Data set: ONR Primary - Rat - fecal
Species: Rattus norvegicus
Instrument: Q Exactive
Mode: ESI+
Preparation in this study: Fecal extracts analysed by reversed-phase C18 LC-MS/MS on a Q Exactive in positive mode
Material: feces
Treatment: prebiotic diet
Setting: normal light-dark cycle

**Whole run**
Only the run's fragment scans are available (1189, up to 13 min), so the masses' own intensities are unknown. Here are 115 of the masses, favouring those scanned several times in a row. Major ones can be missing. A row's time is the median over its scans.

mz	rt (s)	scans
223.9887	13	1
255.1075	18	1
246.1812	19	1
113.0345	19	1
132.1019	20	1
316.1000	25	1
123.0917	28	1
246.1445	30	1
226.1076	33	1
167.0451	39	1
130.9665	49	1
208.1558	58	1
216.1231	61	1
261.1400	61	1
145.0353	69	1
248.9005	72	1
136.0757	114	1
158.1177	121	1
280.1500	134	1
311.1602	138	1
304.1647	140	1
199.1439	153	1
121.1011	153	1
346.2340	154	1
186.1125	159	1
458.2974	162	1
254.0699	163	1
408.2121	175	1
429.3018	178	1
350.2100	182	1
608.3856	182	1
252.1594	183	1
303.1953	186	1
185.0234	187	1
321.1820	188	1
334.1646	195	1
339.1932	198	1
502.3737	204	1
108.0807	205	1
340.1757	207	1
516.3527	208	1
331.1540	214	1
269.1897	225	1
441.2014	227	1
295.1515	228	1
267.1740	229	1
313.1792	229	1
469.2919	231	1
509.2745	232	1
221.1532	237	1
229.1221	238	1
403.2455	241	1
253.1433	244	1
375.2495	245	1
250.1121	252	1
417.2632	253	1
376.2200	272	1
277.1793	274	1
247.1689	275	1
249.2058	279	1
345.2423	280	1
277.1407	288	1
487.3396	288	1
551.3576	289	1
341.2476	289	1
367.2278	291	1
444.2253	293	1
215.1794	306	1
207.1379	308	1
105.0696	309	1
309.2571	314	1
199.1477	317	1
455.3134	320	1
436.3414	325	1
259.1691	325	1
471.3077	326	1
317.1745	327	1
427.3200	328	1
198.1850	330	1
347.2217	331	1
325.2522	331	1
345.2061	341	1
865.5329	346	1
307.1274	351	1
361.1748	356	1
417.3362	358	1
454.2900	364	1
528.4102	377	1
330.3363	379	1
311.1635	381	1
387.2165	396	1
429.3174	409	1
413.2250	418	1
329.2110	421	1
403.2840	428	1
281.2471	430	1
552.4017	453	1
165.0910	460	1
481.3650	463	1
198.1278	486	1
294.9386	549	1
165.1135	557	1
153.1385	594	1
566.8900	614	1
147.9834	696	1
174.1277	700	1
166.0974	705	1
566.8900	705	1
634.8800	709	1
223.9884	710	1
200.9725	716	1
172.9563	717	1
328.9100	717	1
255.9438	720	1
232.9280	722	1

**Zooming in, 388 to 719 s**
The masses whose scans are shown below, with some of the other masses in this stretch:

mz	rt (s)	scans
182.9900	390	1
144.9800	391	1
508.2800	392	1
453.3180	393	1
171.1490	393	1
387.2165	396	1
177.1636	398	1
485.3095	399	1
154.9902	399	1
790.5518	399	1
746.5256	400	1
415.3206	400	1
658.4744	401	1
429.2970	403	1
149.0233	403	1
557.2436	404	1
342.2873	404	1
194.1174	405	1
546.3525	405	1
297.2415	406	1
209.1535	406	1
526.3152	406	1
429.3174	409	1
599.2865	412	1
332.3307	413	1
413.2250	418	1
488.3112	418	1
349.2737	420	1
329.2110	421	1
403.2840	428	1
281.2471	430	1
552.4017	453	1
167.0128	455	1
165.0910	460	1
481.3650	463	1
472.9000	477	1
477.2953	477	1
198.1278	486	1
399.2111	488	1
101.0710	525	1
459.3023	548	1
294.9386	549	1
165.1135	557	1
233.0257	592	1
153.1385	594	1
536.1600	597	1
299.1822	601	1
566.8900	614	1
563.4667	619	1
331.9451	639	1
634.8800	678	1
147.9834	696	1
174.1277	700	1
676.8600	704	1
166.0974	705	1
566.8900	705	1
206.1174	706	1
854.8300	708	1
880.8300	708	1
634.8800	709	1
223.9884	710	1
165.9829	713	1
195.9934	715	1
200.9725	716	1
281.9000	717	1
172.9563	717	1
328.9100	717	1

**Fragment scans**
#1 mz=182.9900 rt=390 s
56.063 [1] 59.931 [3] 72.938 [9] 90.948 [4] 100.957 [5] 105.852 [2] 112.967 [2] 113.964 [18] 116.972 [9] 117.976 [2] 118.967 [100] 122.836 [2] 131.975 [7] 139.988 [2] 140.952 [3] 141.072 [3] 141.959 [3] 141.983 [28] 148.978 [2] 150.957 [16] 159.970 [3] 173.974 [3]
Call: Reads as inorganic or metal-containing ion.

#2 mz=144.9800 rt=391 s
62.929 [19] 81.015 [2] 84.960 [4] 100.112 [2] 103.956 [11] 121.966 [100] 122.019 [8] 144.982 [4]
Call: Reads as inorganic or metal-containing ion.

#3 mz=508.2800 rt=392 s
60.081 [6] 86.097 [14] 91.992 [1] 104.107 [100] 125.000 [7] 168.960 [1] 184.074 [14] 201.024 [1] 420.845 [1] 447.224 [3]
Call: Small ions: 104.107 C5H14NO+, 86.097 C5H12N+, 60.081 C3H10N+. Commonly read as 104.107 (choline), though other structures fit.

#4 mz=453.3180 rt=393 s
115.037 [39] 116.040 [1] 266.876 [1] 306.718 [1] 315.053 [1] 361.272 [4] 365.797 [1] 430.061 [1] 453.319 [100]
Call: Likely formula C24H46O6 ([M+Na]+, ion C24H46NaO6+).
Fragment ions:
- 453.319 C24H46NaO6+ (precursor)
- 361.272 C21H38NaO3+ (C3H8O3 lost)
- 115.037 C3H8NaO3+

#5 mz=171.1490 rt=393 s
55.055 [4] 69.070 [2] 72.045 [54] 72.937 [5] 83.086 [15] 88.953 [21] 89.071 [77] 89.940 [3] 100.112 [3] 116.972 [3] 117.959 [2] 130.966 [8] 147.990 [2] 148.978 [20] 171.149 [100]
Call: [M+H]+ of C9H18N2O, probably 3-Cyclohexyl-1,1-dimethylurea, CN(C)C(=O)NC1CCCCC1.
Fragment ions:
- 171.149 C9H19N2O+ (precursor)
- 89.071 C3H9N2O+ (C6H10 lost)
- 83.086 C6H11+ from *C1CCCCC1
- 72.045 C3H6NO+ (C6H13N lost)
- 55.055 C4H7+
Structure candidates for C9H18N2O [M+H]+, most likely first:
- 3-Cyclohexyl-1,1-dimethylurea, CN(C)C(=O)NC1CCCCC1: 0.74
- something else: 0.26

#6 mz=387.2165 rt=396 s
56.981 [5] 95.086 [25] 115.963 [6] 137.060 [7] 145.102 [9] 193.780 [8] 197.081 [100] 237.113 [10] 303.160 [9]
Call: Composition C23H31O5+; not identified further. This scan alone may not settle the call.
Fragment ions:
- 303.160 C18H23O4+ (C5H8O lost)
- 237.113 C13H17O4+
- 197.081 C10H13O4+
- 145.102 C11H13+
- 137.060 C8H9O2+
- 95.086 C7H11+

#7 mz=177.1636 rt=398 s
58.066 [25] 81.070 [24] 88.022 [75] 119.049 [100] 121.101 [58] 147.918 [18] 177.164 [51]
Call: Best ion formula, uncertain: C13H21+. Much of the strong signal is not assigned to this ion.

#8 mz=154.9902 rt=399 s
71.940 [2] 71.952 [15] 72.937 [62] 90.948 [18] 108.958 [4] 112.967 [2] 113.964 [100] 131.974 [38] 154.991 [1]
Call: Reads as inorganic or metal-containing ion.

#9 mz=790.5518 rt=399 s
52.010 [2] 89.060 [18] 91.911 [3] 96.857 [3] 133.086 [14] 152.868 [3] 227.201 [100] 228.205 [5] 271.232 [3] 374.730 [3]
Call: Likely CCCCCCCCCCCC(=O)OCCOCCOCCOCCOCCOCCOCCOCCOCCOCCOCCOCCOCCO or a close isomer (C38H76O15, [M+NH4]+).
Fragment ions:
- 227.201 C14H27O2+
- 133.086 C6H13O3+
- 89.060 C4H9O2+

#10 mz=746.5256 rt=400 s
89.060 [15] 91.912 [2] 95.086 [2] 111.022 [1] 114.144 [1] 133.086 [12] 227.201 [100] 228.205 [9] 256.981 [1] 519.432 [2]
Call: Likely CCCCCCCCCCCC(=O)OCCOCCOCCOCCOCCOCCOCCOCCOCCOCCOCCOCCO or a close isomer (C36H72O14, [M+NH4]+).
Fragment ions:
- 227.201 C14H27O2+
- 133.086 C6H13O3+
- 89.060 C4H9O2+

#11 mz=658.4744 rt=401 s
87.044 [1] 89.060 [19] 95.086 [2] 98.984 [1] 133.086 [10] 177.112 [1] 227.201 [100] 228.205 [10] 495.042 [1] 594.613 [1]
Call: Likely CCCCCCCCCCCC(=O)OCCOCCOCCOCCOCCOCCOCCOCCOCCOCCO or a close isomer (C32H64O12, [M+NH4]+).
Fragment ions:
- 227.201 C14H27O2+
- 133.086 C6H13O3+
- 89.060 C4H9O2+

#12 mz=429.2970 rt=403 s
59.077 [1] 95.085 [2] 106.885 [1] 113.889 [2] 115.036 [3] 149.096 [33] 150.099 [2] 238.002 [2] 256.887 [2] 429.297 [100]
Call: Best ion formula, uncertain: C25H42NaO4+.
Fragment ions:
- 429.297 C25H42NaO4+ (precursor)
- 149.096 C10H13O+
- 115.036 C3H8NaO3+
- 95.085 C7H11+

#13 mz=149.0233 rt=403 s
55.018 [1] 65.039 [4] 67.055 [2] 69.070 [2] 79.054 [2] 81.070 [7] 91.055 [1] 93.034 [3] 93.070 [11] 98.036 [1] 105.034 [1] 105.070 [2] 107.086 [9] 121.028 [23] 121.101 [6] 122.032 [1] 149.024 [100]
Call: Composition C8H5O3+; not identified further.

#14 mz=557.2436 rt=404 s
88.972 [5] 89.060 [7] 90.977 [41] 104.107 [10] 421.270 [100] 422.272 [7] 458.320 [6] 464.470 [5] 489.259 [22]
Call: Small ions: 104.107 C5H14NO+, 89.060 C4H9O2+.

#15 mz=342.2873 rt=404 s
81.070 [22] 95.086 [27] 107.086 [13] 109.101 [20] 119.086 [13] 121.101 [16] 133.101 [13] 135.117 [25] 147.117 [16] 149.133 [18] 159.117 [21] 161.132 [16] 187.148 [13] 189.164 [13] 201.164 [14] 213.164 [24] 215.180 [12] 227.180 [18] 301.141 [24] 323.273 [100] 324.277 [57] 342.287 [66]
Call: Best ion formula, uncertain: C24H37O+. What was isolated is the M+1 isotope of that ion.

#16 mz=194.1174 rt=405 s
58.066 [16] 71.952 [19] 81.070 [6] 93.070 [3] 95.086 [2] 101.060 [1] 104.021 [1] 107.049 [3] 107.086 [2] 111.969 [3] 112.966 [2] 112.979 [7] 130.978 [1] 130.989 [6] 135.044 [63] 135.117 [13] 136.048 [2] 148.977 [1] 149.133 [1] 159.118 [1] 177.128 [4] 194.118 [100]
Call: Likely formula C11H16NO2 ([M]+, ion C11H16NO2+).
Fragment ions:
- 194.118 C11H16NO2+ (precursor)
- 135.117 C10H15+ (CHNO2 lost)
- 135.044 C8H7O2+ (C3H9N lost)
- 107.049 C7H7O+ (C4H9NO lost)
- 93.070 C7H9+
- 81.070 C6H9+
- 58.066 C3H8N+
Structure candidates for C11H16NO2 [M]+, most likely first:
- (4-carboxyphenyl)methyl-trimethylazanium, C[N+](C)(C)Cc1ccc(C(=O)O)cc1: 0.48
- (3-carboxyphenyl)methyl-trimethylazanium, C[N+](C)(C)Cc1cccc(C(=O)O)c1: 0.03
- something else: 0.49

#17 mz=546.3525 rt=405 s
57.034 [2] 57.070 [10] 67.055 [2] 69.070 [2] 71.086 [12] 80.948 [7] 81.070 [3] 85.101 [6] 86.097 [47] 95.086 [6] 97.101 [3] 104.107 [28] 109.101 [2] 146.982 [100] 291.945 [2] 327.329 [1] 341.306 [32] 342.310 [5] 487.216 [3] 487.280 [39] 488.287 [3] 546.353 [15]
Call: Likely formula C26H54NO7P ([M+Na]+, ion C26H54NNaO7P+).
Fragment ions:
- 546.353 C26H54NNaO7P+ (precursor)
- 487.280 C23H45NaO7P+ (C3H9N lost)
- 341.306 C21H41O3+
- 146.982 C2H5NaO4P+
- 104.107 C5H14NO+
- 95.086 C7H11+
- 86.097 C5H12N+
- 85.101 C6H13+
- 71.086 C5H11+
- 57.070 C4H9+

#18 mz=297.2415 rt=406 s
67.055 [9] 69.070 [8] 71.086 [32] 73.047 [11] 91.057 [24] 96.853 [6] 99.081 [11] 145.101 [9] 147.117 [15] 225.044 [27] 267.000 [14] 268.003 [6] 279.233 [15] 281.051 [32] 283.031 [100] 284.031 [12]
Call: Reads as siloxane background ion.

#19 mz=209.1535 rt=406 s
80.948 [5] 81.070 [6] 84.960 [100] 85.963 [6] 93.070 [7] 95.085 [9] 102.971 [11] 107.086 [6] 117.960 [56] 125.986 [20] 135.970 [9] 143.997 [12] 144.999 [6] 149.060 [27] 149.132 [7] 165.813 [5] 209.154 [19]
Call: Composition C13H21O2+; not identified further. This scan alone may not settle the call. Much of the strong signal is not assigned to this ion.

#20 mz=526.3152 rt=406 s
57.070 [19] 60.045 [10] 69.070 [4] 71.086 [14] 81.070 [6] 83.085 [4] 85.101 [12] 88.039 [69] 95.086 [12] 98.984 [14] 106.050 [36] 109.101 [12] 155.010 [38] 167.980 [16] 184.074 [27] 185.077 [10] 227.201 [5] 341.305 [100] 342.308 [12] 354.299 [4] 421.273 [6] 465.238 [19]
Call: A weak lead: LPS 18:0, C24H48NO9P, [M+H]+.
Fragment ions:
- 421.273 C21H42O6P+
- 341.305 C21H41O3+
- 227.201 C14H27O2+
- 184.074 C5H15NO4P+
- 155.010 C3H8O5P+
- 109.101 C8H13+
- 106.050 C3H8NO3+
- 98.984 H4O4P+
- 95.086 C7H11+
- 88.039 C3H6NO2+
- 85.101 C6H13+
- 81.070 C6H9+
- 71.086 C5H11+
- 60.045 C2H6NO+
- 57.070 C4H9+

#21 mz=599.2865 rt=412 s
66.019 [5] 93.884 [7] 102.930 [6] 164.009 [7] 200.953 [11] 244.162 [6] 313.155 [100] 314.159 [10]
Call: Best ion formula, uncertain: C34H39N4O6+.
Fragment ions:
- 313.155 C18H21N2O3+
Structure candidates for C34H38N4O6 [M+H]+, most likely first:
- C=CC1=C(C)C(=O)NC1=Cc1[nH]c(C(C)c2[nH]c(C=C3NC(=O)C(C)=C3C=C)c(C)c2CCC(=O)O)c(CCC(=O)O)c1C: 0.09
- C=CC1=C(C)C(=O)NC1=CC1=NC(C(C)c2[nH]c(C=C3NC(=O)C(C)=C3C=C)c(C)c2CCC(=O)O)C(CCC(=O)O)=C1C: 0.04
- something else: 0.87

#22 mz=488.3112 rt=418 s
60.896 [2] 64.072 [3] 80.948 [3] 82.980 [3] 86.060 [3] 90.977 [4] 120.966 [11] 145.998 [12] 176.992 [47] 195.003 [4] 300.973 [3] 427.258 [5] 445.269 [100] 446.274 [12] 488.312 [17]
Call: Probably LPE O-18:1, C23H48NO6P, as [M+Na]+.
Fragment ions:
- 488.312 C23H48NNaO6P+ (precursor)
- 445.269 C21H43NaO6P+ (C2H5N lost)
- 427.258 C21H41NaO5P+ (C2H7NO lost)
- 195.003 C3H9NaO6P+
- 176.992 C3H7NaO5P+
- 145.998 C2H6NNaO3P+

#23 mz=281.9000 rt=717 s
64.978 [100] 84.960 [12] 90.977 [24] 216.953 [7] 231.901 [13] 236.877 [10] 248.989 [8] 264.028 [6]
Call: Reads as inorganic or metal-containing ion.

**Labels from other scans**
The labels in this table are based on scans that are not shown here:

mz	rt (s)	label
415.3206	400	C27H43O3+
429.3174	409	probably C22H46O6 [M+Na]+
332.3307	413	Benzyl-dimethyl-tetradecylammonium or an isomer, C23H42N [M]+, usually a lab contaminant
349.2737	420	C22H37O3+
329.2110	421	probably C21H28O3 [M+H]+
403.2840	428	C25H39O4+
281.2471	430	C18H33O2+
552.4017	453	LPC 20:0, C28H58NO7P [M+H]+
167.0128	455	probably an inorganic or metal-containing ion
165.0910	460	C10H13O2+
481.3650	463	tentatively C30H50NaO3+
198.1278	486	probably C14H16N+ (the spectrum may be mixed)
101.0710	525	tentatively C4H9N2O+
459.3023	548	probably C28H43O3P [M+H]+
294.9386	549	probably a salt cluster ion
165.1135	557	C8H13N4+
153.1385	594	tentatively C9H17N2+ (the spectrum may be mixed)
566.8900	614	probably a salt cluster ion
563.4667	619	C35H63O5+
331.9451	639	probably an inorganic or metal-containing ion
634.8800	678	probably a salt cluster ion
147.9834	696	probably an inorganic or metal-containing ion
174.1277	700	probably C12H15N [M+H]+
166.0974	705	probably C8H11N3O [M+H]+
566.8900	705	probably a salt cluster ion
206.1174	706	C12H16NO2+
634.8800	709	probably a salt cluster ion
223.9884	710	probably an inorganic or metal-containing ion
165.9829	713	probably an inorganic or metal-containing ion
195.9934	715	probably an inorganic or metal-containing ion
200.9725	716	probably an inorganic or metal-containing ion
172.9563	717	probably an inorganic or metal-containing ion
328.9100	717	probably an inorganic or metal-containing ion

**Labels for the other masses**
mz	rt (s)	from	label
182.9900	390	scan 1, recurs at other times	probably an inorganic or metal-containing ion (perhaps background, or a peak's tail)
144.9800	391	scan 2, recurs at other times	probably an inorganic or metal-containing ion (perhaps background, or a peak's tail)
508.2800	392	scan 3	unknown
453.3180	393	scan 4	probably C24H46O6 [M+Na]+
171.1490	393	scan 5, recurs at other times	likely 3-Cyclohexyl-1,1-dimethylurea, C9H18N2O [M+H]+ (perhaps background, or a peak's tail)
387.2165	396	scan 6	probably C23H31O5+
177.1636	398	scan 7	tentatively C13H21+ (the spectrum may be mixed)
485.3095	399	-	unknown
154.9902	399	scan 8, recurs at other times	probably an inorganic or metal-containing ion (perhaps background, or a peak's tail)
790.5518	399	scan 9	likely CCCCCCCCCCCC(=O)OCCOCCOCCOCCOCCOCCOCCOCCOCCOCCOCCOCCOCCO or an isomer, C38H76O15 [M+NH4]+, usually a lab contaminant
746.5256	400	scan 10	likely CCCCCCCCCCCC(=O)OCCOCCOCCOCCOCCOCCOCCOCCOCCOCCOCCOCCO or an isomer, C36H72O14 [M+NH4]+, usually a lab contaminant
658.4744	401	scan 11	likely CCCCCCCCCCCC(=O)OCCOCCOCCOCCOCCOCCOCCOCCOCCOCCO or an isomer, C32H64O12 [M+NH4]+, usually a lab contaminant
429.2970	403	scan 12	tentatively C25H42NaO4+
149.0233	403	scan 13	probably C8H5O3+
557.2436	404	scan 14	unknown
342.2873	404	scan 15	perhaps an isotope peak of C24H37O+
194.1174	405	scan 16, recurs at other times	probably C11H16NO2 [M]+ (perhaps background, or a peak's tail)
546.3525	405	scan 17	probably C26H54NO7P [M+Na]+
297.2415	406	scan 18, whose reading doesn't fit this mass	unknown
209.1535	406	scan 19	probably C13H21O2+ (the spectrum may be mixed)
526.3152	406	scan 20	tentatively LPS 18:0, C24H48NO9P [M+H]+
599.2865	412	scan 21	tentatively C34H39N4O6+
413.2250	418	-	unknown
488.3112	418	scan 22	likely LPE O-18:1, C23H48NO6P [M+Na]+
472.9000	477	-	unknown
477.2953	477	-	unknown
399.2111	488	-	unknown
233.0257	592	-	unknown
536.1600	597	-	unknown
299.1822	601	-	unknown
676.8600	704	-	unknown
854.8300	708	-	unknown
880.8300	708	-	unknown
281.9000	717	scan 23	probably an inorganic or metal-containing ion